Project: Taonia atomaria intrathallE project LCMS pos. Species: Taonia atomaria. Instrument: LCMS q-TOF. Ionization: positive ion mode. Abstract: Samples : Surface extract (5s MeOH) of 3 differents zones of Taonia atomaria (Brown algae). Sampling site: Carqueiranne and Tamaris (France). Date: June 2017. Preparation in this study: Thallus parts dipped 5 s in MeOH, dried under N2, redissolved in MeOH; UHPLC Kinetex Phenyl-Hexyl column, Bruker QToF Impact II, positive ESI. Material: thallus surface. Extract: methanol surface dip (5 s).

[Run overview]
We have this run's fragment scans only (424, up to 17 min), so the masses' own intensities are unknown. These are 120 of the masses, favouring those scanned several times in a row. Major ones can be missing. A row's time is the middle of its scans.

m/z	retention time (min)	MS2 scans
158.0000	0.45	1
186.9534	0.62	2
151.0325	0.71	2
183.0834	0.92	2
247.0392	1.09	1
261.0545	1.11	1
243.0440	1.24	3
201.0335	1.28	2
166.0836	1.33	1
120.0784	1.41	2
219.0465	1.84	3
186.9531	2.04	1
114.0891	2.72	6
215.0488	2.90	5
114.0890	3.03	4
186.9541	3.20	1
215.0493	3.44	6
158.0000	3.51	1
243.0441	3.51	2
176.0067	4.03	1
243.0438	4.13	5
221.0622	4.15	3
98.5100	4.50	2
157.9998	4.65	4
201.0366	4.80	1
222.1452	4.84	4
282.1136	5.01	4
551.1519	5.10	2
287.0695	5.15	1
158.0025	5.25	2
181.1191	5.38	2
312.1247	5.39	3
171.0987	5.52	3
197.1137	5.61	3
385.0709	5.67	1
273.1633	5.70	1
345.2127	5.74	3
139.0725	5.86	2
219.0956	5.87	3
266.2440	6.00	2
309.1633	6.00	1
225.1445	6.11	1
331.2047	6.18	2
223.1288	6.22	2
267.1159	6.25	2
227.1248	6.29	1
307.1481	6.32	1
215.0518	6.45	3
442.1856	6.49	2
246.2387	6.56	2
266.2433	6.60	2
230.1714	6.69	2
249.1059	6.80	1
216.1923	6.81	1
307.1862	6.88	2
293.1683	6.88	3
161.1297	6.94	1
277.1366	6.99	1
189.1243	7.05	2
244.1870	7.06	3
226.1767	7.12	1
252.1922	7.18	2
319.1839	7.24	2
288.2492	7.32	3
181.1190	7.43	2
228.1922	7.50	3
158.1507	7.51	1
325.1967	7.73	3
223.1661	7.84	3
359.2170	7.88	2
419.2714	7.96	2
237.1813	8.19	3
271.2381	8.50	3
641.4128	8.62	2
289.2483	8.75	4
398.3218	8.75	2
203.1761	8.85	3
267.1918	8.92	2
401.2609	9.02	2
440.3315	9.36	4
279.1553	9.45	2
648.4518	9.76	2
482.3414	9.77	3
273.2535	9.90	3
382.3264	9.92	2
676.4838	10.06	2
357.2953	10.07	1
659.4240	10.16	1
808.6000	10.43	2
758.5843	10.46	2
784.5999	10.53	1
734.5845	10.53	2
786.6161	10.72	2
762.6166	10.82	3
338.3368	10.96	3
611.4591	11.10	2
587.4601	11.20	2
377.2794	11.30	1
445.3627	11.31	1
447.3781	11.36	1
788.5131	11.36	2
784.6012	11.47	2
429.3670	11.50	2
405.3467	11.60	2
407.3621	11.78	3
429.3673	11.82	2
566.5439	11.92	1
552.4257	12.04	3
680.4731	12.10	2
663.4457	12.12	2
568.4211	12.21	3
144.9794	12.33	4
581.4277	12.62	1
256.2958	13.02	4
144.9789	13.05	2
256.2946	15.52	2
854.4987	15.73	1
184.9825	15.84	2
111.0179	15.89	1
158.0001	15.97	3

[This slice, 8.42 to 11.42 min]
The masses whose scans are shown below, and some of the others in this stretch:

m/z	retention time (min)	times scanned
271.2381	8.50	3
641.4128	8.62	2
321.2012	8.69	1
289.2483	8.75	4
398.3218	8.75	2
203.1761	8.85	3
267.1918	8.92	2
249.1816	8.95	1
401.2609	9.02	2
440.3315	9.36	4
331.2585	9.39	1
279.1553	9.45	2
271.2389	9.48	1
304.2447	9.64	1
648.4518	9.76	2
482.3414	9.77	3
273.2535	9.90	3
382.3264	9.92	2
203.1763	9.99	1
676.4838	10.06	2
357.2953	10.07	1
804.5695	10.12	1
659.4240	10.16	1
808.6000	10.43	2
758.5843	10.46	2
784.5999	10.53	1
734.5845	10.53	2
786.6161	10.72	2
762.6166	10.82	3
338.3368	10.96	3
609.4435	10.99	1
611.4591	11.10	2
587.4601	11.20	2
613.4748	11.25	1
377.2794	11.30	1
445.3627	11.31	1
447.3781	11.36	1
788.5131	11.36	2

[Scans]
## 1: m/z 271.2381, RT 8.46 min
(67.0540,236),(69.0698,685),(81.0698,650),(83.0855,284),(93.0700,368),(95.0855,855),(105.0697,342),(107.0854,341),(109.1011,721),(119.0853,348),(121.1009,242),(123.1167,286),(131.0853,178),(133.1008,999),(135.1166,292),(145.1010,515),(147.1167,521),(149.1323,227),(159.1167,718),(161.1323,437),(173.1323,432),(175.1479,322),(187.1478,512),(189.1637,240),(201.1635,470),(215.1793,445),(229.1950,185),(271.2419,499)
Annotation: Tentative composition C20H31+. Confidence 0.80.
Fragment ions: 271.2419 precursor | 229.1950 C17H25+ | 215.1793 C16H23+ | 201.1635 C15H21+ | 189.1637 C14H21+ | 187.1478 C14H19+ | 175.1479 C13H19+ | 173.1323 C13H17+ | 161.1323 C12H17+ | 159.1167 C12H15+ | 149.1323 C11H17+ | 147.1167 C11H15+ | 145.1010 C11H13+ | 135.1166 C10H15+ | 133.1008 C10H13+ | 131.0853 C10H11+ | 123.1167 C9H15+ | 119.0853 C9H11+ | 109.1011 C8H13+ | 107.0854 C8H11+ | 105.0697 C8H9+ | 95.0855 C7H11+ | 93.0700 C7H9+ | 83.0855 C6H11+ | 81.0698 C6H9+ | 69.0698 C5H9+ | 67.0540 C5H7+

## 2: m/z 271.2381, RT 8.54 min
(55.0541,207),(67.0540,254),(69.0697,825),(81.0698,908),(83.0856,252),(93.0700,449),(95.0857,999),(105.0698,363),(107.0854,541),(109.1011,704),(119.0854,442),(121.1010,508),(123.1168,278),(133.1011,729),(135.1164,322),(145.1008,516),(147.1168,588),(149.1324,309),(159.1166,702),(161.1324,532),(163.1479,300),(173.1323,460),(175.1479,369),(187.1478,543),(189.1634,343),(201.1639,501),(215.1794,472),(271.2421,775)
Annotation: Tentative composition C20H31+. Confidence 0.80.
Fragment ions: 271.2421 precursor | 215.1794 C16H23+ | 201.1639 C15H21+ | 189.1634 C14H21+ | 187.1478 C14H19+ | 175.1479 C13H19+ | 173.1323 C13H17+ | 163.1479 C12H19+ | 161.1324 C12H17+ | 159.1166 C12H15+ | 149.1324 C11H17+ | 147.1168 C11H15+ | 145.1008 C11H13+ | 135.1164 C10H15+ | 133.1011 C10H13+ | 123.1168 C9H15+ | 119.0854 C9H11+ | 109.1011 C8H13+ | 107.0854 C8H11+ | 105.0698 C8H9+ | 95.0857 C7H11+ | 93.0700 C7H9+ | 83.0856 C6H11+ | 81.0698 C6H9+ | 69.0697 C5H9+ | 67.0540 C5H7+ | 55.0541 C4H7+

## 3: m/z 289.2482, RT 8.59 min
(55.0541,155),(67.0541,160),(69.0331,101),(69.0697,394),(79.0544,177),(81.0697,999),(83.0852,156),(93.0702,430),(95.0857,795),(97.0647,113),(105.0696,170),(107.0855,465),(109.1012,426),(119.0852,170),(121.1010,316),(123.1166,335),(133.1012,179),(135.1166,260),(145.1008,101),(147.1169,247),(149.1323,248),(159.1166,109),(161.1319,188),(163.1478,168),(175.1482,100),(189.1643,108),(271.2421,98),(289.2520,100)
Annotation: Tentative composition C20H33O+. Confidence 0.80.
Fragment ions: 289.2520 precursor | 271.2421 C20H31+ | 189.1643 C14H21+ | 175.1482 C13H19+ | 163.1478 C12H19+ | 161.1319 C12H17+ | 159.1166 C12H15+ | 149.1323 C11H17+ | 147.1169 C11H15+ | 145.1008 C11H13+ | 135.1166 C10H15+ | 133.1012 C10H13+ | 123.1166 C9H15+ | 119.0852 C9H11+ | 109.1012 C8H13+ | 107.0855 C8H11+ | 105.0696 C8H9+ | 97.0647 C6H9O+ | 95.0857 C7H11+ | 93.0702 C7H9+ | 83.0852 C6H11+ | 81.0697 C6H9+ | 79.0544 C6H7+ | 69.0697 C5H9+ | 69.0331 C4H5O+ | 67.0541 C5H7+ | 55.0541 C4H7+

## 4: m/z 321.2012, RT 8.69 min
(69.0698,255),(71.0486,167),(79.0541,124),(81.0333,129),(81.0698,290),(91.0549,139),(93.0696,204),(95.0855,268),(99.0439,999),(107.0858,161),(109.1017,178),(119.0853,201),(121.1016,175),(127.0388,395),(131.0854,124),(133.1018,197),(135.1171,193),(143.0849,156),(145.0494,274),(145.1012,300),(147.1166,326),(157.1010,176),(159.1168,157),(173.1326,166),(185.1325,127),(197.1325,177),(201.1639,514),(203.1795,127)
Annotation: Tentative composition C19H29O4+. The call may need more than this one scan. Confidence 0.56.
Fragment ions: 203.1795 C15H23+ | 201.1639 C15H21+ | 185.1325 C14H17+ | 173.1326 C13H17+ | 159.1168 C12H15+ | 157.1010 C12H13+ | 147.1166 C11H15+ | 145.1012 C11H13+ | 145.0494 C6H9O4+ | 143.0849 C11H11+ | 135.1171 C10H15+ | 133.1018 C10H13+ | 131.0854 C10H11+ | 127.0388 C6H7O3+ | 119.0853 C9H11+ | 109.1017 C8H13+ | 107.0858 C8H11+ | 99.0439 C5H7O2+ | 95.0855 C7H11+ | 93.0696 C7H9+ | 91.0549 C7H7+ | 81.0698 C6H9+ | 81.0333 C5H5O+ | 79.0541 C6H7+ | 71.0486 C4H7O+ | 69.0698 C5H9+

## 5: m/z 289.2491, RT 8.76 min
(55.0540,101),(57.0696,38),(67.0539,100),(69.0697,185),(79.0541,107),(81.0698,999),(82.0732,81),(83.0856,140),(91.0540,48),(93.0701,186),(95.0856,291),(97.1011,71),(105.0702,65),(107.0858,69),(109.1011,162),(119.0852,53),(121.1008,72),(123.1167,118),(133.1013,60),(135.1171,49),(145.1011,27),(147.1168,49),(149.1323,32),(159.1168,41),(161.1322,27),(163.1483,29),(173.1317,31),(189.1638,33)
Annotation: Tentative composition C20H33O+. This scan alone may not settle the call. Confidence 0.73.
Fragment ions: 159.1168 C12H15+ | 147.1168 C11H15+ | 135.1171 C10H15+ | 133.1013 C10H13+ | 123.1167 C9H15+ | 119.0852 C9H11+ | 109.1011 C8H13+ | 107.0858 C8H11+ | 105.0702 C8H9+ | 97.1011 C7H13+ | 95.0856 C7H11+ | 93.0701 C7H9+ | 91.0540 C7H7+ | 83.0856 C6H11+ | 81.0698 C6H9+ | 79.0541 C6H7+ | 69.0697 C5H9+ | 67.0539 C5H7+ | 55.0540 C4H7+

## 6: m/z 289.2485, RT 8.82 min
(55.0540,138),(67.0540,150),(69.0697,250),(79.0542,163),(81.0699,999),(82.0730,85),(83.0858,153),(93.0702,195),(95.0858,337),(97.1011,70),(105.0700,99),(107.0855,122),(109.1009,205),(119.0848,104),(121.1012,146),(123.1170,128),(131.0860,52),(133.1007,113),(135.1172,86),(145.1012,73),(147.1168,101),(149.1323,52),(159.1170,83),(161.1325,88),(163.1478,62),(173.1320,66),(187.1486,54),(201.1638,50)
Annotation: Tentative composition C20H33O+. Confidence 0.80.
Fragment ions: 201.1638 C15H21+ | 187.1486 C14H19+ | 173.1320 C13H17+ | 163.1478 C12H19+ | 161.1325 C12H17+ | 159.1170 C12H15+ | 149.1323 C11H17+ | 147.1168 C11H15+ | 145.1012 C11H13+ | 135.1172 C10H15+ | 133.1007 C10H13+ | 131.0860 C10H11+ | 123.1170 C9H15+ | 119.0848 C9H11+ | 109.1009 C8H13+ | 107.0855 C8H11+ | 105.0700 C8H9+ | 97.1011 C7H13+ | 95.0858 C7H11+ | 93.0702 C7H9+ | 83.0858 C6H11+ | 81.0699 C6H9+ | 79.0542 C6H7+ | 69.0697 C5H9+ | 67.0540 C5H7+ | 55.0540 C4H7+

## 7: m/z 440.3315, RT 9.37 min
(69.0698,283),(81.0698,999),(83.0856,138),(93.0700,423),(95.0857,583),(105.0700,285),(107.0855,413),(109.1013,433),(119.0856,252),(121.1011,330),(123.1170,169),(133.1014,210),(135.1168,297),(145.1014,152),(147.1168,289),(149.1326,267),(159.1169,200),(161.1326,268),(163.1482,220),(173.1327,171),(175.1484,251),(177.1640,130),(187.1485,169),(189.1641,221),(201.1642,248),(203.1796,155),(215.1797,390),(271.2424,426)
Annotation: Likely formula C25H42O5 ([M+NH4]+, ion C25H46NO5+). This ion alone may not settle the call. Confidence 0.74.
Fragment ions: 215.1797 C16H23+ | 203.1796 C15H23+ | 201.1642 C15H21+ | 189.1641 C14H21+ | 187.1485 C14H19+ | 177.1640 C13H21+ | 175.1484 C13H19+ | 173.1327 C13H17+ | 163.1482 C12H19+ | 161.1326 C12H17+ | 159.1169 C12H15+ | 149.1326 C11H17+ | 147.1168 C11H15+ | 145.1014 C11H13+ | 135.1168 C10H15+ | 133.1014 C10H13+ | 123.1170 C9H15+ | 119.0856 C9H11+ | 109.1013 C8H13+ | 107.0855 C8H11+ | 105.0700 C8H9+ | 95.0857 C7H11+ | 93.0700 C7H9+ | 83.0856 C6H11+ | 81.0698 C6H9+ | 69.0698 C5H9+

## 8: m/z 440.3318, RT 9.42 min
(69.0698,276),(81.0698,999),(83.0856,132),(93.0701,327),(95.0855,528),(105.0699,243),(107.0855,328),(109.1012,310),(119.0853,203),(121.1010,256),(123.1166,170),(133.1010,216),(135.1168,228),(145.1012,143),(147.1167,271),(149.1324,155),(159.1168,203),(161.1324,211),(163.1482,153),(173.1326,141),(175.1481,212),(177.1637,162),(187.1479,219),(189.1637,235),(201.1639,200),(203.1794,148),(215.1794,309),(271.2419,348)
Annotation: Likely formula C25H42O5 ([M+NH4]+, ion C25H46NO5+). This ion alone may not settle the call. Confidence 0.70.
Fragment ions: 215.1794 C16H23+ | 203.1794 C15H23+ | 201.1639 C15H21+ | 189.1637 C14H21+ | 187.1479 C14H19+ | 177.1637 C13H21+ | 175.1481 C13H19+ | 173.1326 C13H17+ | 163.1482 C12H19+ | 161.1324 C12H17+ | 159.1168 C12H15+ | 149.1324 C11H17+ | 147.1167 C11H15+ | 145.1012 C11H13+ | 135.1168 C10H15+ | 133.1010 C10H13+ | 123.1166 C9H15+ | 119.0853 C9H11+ | 109.1012 C8H13+ | 107.0855 C8H11+ | 105.0699 C8H9+ | 95.0855 C7H11+ | 93.0701 C7H9+ | 83.0856 C6H11+ | 81.0698 C6H9+ | 69.0698 C5H9+

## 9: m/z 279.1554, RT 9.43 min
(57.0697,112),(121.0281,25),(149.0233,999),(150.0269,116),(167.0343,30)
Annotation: Tentatively Dibutyl phthalate, CCCCOC(=O)c1ccccc1C(=O)OCCCC or a related isomer (C16H22O4, [M+H]+). Confidence 0.67. Class: Benzene and substituted derivatives.
Fragment ions: 149.0233 C8H5O3+ | 57.0697 C4H9+

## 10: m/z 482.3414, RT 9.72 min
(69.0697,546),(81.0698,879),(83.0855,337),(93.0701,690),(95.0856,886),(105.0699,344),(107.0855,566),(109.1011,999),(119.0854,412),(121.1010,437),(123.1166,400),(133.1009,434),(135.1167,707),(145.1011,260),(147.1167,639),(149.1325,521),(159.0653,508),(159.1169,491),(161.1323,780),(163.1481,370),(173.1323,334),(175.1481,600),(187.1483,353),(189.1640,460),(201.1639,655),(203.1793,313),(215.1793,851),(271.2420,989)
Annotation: Likely formula C27H44O6 ([M+NH4]+, ion C27H48NO6+). Confidence 0.95. Class: Prenol lipids.
Fragment ions: 271.2420 C20H31+ | 215.1793 C16H23+ | 203.1793 C15H23+ | 201.1639 C15H21+ | 189.1640 C14H21+ | 187.1483 C14H19+ | 175.1481 C13H19+ | 173.1323 C13H17+ | 163.1481 C12H19+ | 161.1323 C12H17+ | 159.1169 C12H15+ | 159.0653 C7H11O4+ | 149.1325 C11H17+ | 147.1167 C11H15+ | 145.1011 C11H13+ | 135.1167 C10H15+ | 133.1009 C10H13+ | 123.1166 C9H15+ | 119.0854 C9H11+ | 109.1011 C8H13+ | 107.0855 C8H11+ | 105.0699 C8H9+ | 95.0856 C7H11+ | 93.0701 C7H9+ | 83.0855 C6H11+ | 81.0698 C6H9+ | 69.0697 C5H9+

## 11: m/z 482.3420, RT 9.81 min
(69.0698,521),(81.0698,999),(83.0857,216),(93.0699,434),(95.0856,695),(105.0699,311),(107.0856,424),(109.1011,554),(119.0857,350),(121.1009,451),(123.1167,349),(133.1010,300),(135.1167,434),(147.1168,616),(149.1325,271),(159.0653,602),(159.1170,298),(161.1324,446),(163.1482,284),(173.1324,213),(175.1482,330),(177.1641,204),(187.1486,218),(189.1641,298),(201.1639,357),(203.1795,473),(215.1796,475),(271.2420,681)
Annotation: Likely formula C27H44O6 ([M+NH4]+, ion C27H48NO6+). Confidence 0.95. Class: Prenol lipids.
Fragment ions: 271.2420 C20H31+ | 215.1796 C16H23+ | 203.1795 C15H23+ | 201.1639 C15H21+ | 189.1641 C14H21+ | 187.1486 C14H19+ | 177.1641 C13H21+ | 175.1482 C13H19+ | 173.1324 C13H17+ | 163.1482 C12H19+ | 161.1324 C12H17+ | 159.1170 C12H15+ | 159.0653 C7H11O4+ | 149.1325 C11H17+ | 147.1168 C11H15+ | 135.1167 C10H15+ | 133.1010 C10H13+ | 123.1167 C9H15+ | 119.0857 C9H11+ | 109.1011 C8H13+ | 107.0856 C8H11+ | 105.0699 C8H9+ | 95.0856 C7H11+ | 93.0699 C7H9+ | 83.0857 C6H11+ | 81.0698 C6H9+ | 69.0698 C5H9+

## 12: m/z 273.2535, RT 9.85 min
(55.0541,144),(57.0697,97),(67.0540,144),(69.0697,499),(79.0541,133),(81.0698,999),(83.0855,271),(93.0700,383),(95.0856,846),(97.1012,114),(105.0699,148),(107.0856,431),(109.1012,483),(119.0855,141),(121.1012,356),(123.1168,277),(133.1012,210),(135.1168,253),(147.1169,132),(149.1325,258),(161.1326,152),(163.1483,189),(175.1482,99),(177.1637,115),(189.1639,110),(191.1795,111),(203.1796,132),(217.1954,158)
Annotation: Composition C20H33+; not identified further. Confidence 1.00.
Fragment ions: 217.1954 C16H25+ | 203.1796 C15H23+ | 191.1795 C14H23+ | 189.1639 C14H21+ | 177.1637 C13H21+ | 175.1482 C13H19+ | 163.1483 C12H19+ | 161.1326 C12H17+ | 149.1325 C11H17+ | 147.1169 C11H15+ | 135.1168 C10H15+ | 133.1012 C10H13+ | 123.1168 C9H15+ | 119.0855 C9H11+ | 109.1012 C8H13+ | 107.0856 C8H11+ | 105.0699 C8H9+ | 97.1012 C7H13+ | 95.0856 C7H11+ | 93.0700 C7H9+ | 83.0855 C6H11+ | 81.0698 C6H9+ | 79.0541 C6H7+ | 69.0697 C5H9+ | 67.0540 C5H7+ | 57.0697 C4H9+ | 55.0541 C4H7+

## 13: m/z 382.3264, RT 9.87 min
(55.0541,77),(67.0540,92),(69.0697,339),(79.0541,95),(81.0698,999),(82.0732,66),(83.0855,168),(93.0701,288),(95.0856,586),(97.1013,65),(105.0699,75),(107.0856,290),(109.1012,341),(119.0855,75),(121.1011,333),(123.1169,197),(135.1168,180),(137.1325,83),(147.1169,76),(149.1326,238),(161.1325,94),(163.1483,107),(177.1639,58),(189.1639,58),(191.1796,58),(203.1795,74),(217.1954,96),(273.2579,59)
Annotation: Likely formula C23H40O3 ([M+NH4]+, ion C23H44NO3+). Confidence 0.86. Class: Prenol lipids.
Fragment ions: 273.2579 C20H33+ | 203.1795 C15H23+ | 191.1796 C14H23+ | 189.1639 C14H21+ | 177.1639 C13H21+ | 163.1483 C12H19+ | 161.1325 C12H17+ | 149.1326 C11H17+ | 147.1169 C11H15+ | 137.1325 C10H17+ | 135.1168 C10H15+ | 123.1169 C9H15+ | 119.0855 C9H11+ | 109.1012 C8H13+ | 107.0856 C8H11+ | 105.0699 C8H9+ | 97.1013 C7H13+ | 95.0856 C7H11+ | 93.0701 C7H9+ | 83.0855 C6H11+ | 81.0698 C6H9+ | 79.0541 C6H7+ | 69.0697 C5H9+ | 67.0540 C5H7+ | 55.0541 C4H7+

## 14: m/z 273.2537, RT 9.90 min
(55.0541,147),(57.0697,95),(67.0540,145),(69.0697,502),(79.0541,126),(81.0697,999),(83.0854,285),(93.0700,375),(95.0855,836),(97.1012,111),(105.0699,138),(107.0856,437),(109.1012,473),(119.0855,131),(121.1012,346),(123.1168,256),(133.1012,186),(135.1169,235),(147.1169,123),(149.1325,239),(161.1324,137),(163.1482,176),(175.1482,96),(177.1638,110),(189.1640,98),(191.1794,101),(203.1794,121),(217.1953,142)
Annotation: Composition C20H33+; not identified further. Confidence 1.00.
Fragment ions: 217.1953 C16H25+ | 203.1794 C15H23+ | 191.1794 C14H23+ | 189.1640 C14H21+ | 177.1638 C13H21+ | 175.1482 C13H19+ | 163.1482 C12H19+ | 161.1324 C12H17+ | 149.1325 C11H17+ | 147.1169 C11H15+ | 135.1169 C10H15+ | 133.1012 C10H13+ | 123.1168 C9H15+ | 119.0855 C9H11+ | 109.1012 C8H13+ | 107.0856 C8H11+ | 105.0699 C8H9+ | 97.1012 C7H13+ | 95.0855 C7H11+ | 93.0700 C7H9+ | 83.0854 C6H11+ | 81.0697 C6H9+ | 79.0541 C6H7+ | 69.0697 C5H9+ | 67.0540 C5H7+ | 57.0697 C4H9+ | 55.0541 C4H7+

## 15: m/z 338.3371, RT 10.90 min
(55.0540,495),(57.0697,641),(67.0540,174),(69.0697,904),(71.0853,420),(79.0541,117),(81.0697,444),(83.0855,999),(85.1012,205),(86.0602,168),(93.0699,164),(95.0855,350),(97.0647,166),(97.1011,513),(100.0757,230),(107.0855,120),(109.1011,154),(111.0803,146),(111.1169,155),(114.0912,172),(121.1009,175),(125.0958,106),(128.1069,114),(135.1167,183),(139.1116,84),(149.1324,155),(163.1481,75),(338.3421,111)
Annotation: Tentatively the lipid FA 22:1 amide (C22H43NO, [M+H]+). Confidence 0.51.
Fragment ions: 338.3421 precursor | 163.1481 C12H19+ | 149.1324 C11H17+ | 139.1116 C9H15O+ | 135.1167 C10H15+ | 128.1069 C7H14NO+ | 125.0958 C8H13O+ | 114.0912 C6H12NO+ | 111.1169 C8H15+ | 111.0803 C7H11O+ | 109.1011 C8H13+ | 107.0855 C8H11+ | 100.0757 C5H10NO+ | 97.1011 C7H13+ | 97.0647 C6H9O+ | 95.0855 C7H11+ | 93.0699 C7H9+ | 86.0602 C4H8NO+ | 85.1012 C6H13+ | 83.0855 C6H11+ | 81.0697 C6H9+ | 79.0541 C6H7+ | 71.0853 C5H11+ | 69.0697 C5H9+ | 67.0540 C5H7+ | 57.0697 C4H9+ | 55.0540 C4H7+

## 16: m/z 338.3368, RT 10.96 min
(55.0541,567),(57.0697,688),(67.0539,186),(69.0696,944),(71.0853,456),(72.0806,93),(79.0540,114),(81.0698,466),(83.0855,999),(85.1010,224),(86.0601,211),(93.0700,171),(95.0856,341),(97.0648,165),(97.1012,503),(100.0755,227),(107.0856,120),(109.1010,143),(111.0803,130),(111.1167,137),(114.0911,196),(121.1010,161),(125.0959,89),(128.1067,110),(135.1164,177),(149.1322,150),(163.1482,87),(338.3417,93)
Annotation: Tentatively the lipid FA 22:1 amide (C22H43NO, [M+H]+). Confidence 0.51.
Fragment ions: 338.3417 precursor | 163.1482 C12H19+ | 149.1322 C11H17+ | 135.1164 C10H15+ | 128.1067 C7H14NO+ | 125.0959 C8H13O+ | 114.0911 C6H12NO+ | 111.1167 C8H15+ | 111.0803 C7H11O+ | 109.1010 C8H13+ | 107.0856 C8H11+ | 100.0755 C5H10NO+ | 97.1012 C7H13+ | 97.0648 C6H9O+ | 95.0856 C7H11+ | 93.0700 C7H9+ | 86.0601 C4H8NO+ | 85.1010 C6H13+ | 83.0855 C6H11+ | 81.0698 C6H9+ | 79.0540 C6H7+ | 72.0806 C4H10N+ | 71.0853 C5H11+ | 69.0696 C5H9+ | 67.0539 C5H7+ | 57.0697 C4H9+ | 55.0541 C4H7+

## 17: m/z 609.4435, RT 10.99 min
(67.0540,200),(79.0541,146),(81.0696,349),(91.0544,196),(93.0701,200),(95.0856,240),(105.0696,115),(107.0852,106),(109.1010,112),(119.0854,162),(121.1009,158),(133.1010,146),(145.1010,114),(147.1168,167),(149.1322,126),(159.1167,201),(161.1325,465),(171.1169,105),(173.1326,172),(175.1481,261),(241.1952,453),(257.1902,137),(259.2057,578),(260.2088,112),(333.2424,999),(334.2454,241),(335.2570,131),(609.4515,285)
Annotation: Tentative composition C39H61O5+.
Fragment ions: 609.4515 precursor | 333.2424 C21H33O3+ | 259.2057 C18H27O+ | 257.1902 C18H25O+ | 241.1952 C18H25+ | 175.1481 C13H19+ | 173.1326 C13H17+ | 171.1169 C13H15+ | 161.1325 C12H17+ | 159.1167 C12H15+ | 149.1322 C11H17+ | 147.1168 C11H15+ | 145.1010 C11H13+ | 133.1010 C10H13+ | 119.0854 C9H11+ | 109.1010 C8H13+ | 107.0852 C8H11+ | 105.0696 C8H9+ | 95.0856 C7H11+ | 93.0701 C7H9+ | 91.0544 C7H7+ | 81.0696 C6H9+ | 79.0541 C6H7+ | 67.0540 C5H7+

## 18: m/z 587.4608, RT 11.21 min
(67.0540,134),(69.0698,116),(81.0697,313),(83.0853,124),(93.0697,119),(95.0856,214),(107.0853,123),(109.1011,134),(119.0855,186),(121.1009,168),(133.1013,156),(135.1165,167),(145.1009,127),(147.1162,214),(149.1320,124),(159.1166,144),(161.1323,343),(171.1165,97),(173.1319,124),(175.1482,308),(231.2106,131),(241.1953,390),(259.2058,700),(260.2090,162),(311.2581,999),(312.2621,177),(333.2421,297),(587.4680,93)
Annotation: Tentative composition C37H63O5+.
Fragment ions: 587.4680 precursor | 333.2421 C21H33O3+ | 311.2581 C19H35O3+ | 259.2058 C18H27O+ | 241.1953 C18H25+ | 231.2106 C17H27+ | 175.1482 C13H19+ | 173.1319 C13H17+ | 171.1165 C13H15+ | 161.1323 C12H17+ | 159.1166 C12H15+ | 149.1320 C11H17+ | 147.1162 C11H15+ | 145.1009 C11H13+ | 135.1165 C10H15+ | 133.1013 C10H13+ | 119.0855 C9H11+ | 109.1011 C8H13+ | 107.0853 C8H11+ | 95.0856 C7H11+ | 93.0697 C7H9+ | 83.0853 C6H11+ | 81.0697 C6H9+ | 69.0698 C5H9+ | 67.0540 C5H7+

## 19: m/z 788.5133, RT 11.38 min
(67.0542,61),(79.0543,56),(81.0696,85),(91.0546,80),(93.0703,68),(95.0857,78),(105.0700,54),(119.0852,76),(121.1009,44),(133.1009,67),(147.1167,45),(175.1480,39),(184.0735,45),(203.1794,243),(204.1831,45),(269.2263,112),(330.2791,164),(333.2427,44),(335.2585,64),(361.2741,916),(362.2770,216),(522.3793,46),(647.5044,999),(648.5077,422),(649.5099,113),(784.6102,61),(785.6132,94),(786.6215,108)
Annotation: Likely formula C45H74NO8P ([M+H]+, ion C45H75NO8P+). Confidence 0.98. Class: Glycerophospholipids.
Fragment ions: 647.5044 C43H67O4+ | 361.2741 C23H37O3+ | 335.2585 C21H35O3+ | 333.2427 C21H33O3+ | 330.2791 C22H36NO+ | 269.2263 C20H29+ | 203.1794 C15H23+ | 184.0735 C5H15NO4P+ | 147.1167 C11H15+ | 133.1009 C10H13+ | 119.0852 C9H11+ | 105.0700 C8H9+ | 95.0857 C7H11+ | 93.0703 C7H9+ | 91.0546 C7H7+ | 81.0696 C6H9+ | 79.0543 C6H7+ | 67.0542 C5H7+

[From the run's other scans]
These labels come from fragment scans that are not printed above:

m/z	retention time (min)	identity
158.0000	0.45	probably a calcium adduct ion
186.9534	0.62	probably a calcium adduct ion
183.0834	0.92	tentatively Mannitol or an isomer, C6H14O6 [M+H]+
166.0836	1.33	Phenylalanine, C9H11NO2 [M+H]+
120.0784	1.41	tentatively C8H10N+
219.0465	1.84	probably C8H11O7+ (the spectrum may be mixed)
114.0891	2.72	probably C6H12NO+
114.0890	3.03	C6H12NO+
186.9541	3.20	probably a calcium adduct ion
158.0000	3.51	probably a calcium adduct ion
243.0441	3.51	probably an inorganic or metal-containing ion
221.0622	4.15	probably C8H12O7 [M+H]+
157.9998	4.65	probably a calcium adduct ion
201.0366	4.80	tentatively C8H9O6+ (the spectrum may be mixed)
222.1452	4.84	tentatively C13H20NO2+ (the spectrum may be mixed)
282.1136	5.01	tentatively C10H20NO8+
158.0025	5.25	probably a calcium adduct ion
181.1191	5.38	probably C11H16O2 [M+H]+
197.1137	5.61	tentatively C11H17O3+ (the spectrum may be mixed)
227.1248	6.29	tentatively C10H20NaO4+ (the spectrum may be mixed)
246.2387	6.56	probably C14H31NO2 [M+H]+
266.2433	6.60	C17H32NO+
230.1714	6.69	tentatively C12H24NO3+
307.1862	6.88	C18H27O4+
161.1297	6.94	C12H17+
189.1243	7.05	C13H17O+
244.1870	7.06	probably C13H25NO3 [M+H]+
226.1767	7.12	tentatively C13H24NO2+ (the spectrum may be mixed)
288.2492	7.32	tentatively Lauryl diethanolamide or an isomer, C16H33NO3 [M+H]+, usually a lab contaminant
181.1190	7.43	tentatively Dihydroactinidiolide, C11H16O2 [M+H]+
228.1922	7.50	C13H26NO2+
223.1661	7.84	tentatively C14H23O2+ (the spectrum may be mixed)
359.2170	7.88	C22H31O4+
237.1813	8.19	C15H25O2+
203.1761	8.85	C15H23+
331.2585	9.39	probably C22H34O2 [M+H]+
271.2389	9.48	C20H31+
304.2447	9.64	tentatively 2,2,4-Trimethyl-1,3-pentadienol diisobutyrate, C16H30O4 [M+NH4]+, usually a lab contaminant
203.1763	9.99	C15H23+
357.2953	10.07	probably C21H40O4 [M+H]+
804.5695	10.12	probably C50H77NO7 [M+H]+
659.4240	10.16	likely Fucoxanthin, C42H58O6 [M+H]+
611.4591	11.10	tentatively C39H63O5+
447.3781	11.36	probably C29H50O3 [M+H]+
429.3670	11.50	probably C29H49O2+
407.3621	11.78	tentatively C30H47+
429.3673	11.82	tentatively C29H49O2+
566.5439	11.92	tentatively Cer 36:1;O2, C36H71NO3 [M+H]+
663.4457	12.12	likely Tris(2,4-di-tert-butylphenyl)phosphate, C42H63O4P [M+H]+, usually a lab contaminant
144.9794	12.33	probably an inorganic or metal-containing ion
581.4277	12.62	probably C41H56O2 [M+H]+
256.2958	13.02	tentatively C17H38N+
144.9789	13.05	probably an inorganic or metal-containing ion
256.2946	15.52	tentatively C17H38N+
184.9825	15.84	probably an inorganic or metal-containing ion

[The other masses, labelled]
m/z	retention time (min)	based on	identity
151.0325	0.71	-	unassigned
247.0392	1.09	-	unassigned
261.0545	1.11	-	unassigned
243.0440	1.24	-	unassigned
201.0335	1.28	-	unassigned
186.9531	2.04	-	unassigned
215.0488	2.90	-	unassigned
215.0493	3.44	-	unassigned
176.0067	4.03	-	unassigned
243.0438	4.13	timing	probably [M+Na]+ of the molecule that gives 221.0622 (C8H12O7)
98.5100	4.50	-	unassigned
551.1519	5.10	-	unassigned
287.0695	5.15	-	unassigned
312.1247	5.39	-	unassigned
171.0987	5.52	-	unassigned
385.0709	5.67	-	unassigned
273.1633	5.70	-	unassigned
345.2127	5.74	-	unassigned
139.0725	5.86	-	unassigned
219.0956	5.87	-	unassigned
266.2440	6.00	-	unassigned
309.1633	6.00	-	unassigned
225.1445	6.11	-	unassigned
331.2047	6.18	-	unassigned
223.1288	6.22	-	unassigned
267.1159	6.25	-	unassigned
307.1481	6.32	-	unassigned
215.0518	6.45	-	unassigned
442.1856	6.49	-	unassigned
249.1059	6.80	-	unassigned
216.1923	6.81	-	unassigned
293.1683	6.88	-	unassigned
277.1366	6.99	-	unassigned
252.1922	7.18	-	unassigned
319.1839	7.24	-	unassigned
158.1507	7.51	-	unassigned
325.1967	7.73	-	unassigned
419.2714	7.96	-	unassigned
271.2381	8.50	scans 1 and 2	tentatively C20H31+
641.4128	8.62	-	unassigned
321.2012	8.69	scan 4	tentatively C19H29O4+
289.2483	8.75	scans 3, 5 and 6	tentatively C20H33O+
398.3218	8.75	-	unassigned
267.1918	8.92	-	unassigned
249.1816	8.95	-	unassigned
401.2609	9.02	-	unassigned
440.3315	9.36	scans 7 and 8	probably C25H42O5 [M+NH4]+
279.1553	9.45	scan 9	tentatively Dibutyl phthalate or an isomer, C16H22O4 [M+H]+, usually a lab contaminant
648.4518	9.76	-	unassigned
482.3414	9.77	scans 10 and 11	probably C27H44O6 [M+NH4]+
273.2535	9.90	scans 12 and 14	C20H33+
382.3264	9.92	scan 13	probably C23H40O3 [M+NH4]+
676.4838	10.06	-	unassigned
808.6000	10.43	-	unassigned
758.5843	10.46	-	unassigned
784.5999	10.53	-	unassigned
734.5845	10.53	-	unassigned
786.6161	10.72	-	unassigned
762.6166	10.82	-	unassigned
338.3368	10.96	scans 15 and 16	tentatively FA 22:1 amide, C22H43NO [M+H]+, usually a lab contaminant
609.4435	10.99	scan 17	tentatively C39H61O5+
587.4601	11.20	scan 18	tentatively C37H63O5+
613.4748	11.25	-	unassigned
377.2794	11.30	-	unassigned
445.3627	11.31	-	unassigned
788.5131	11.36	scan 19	probably C45H74NO8P [M+H]+
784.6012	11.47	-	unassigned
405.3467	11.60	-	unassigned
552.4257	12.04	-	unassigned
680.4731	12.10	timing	probably [M+NH4]+ of the molecule that gives 663.4457 (likely Tris(2,4-di-tert-butylphenyl)phosphate), usually a lab contaminant
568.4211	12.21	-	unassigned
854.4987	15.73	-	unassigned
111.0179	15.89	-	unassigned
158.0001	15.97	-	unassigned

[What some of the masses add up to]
- At 4.15 min, 2 masses probably come from one molecule, C8H12O7: 221.0622 [M+H]+ and 243.0438 [M+Na]+.
- At 12.12 min, 2 masses probably come from one molecule, likely Tris(2,4-di-tert-butylphenyl)phosphate (C42H63O4P), usually a lab contaminant: 663.4457 [M+H]+ and 680.4731 [M+NH4]+.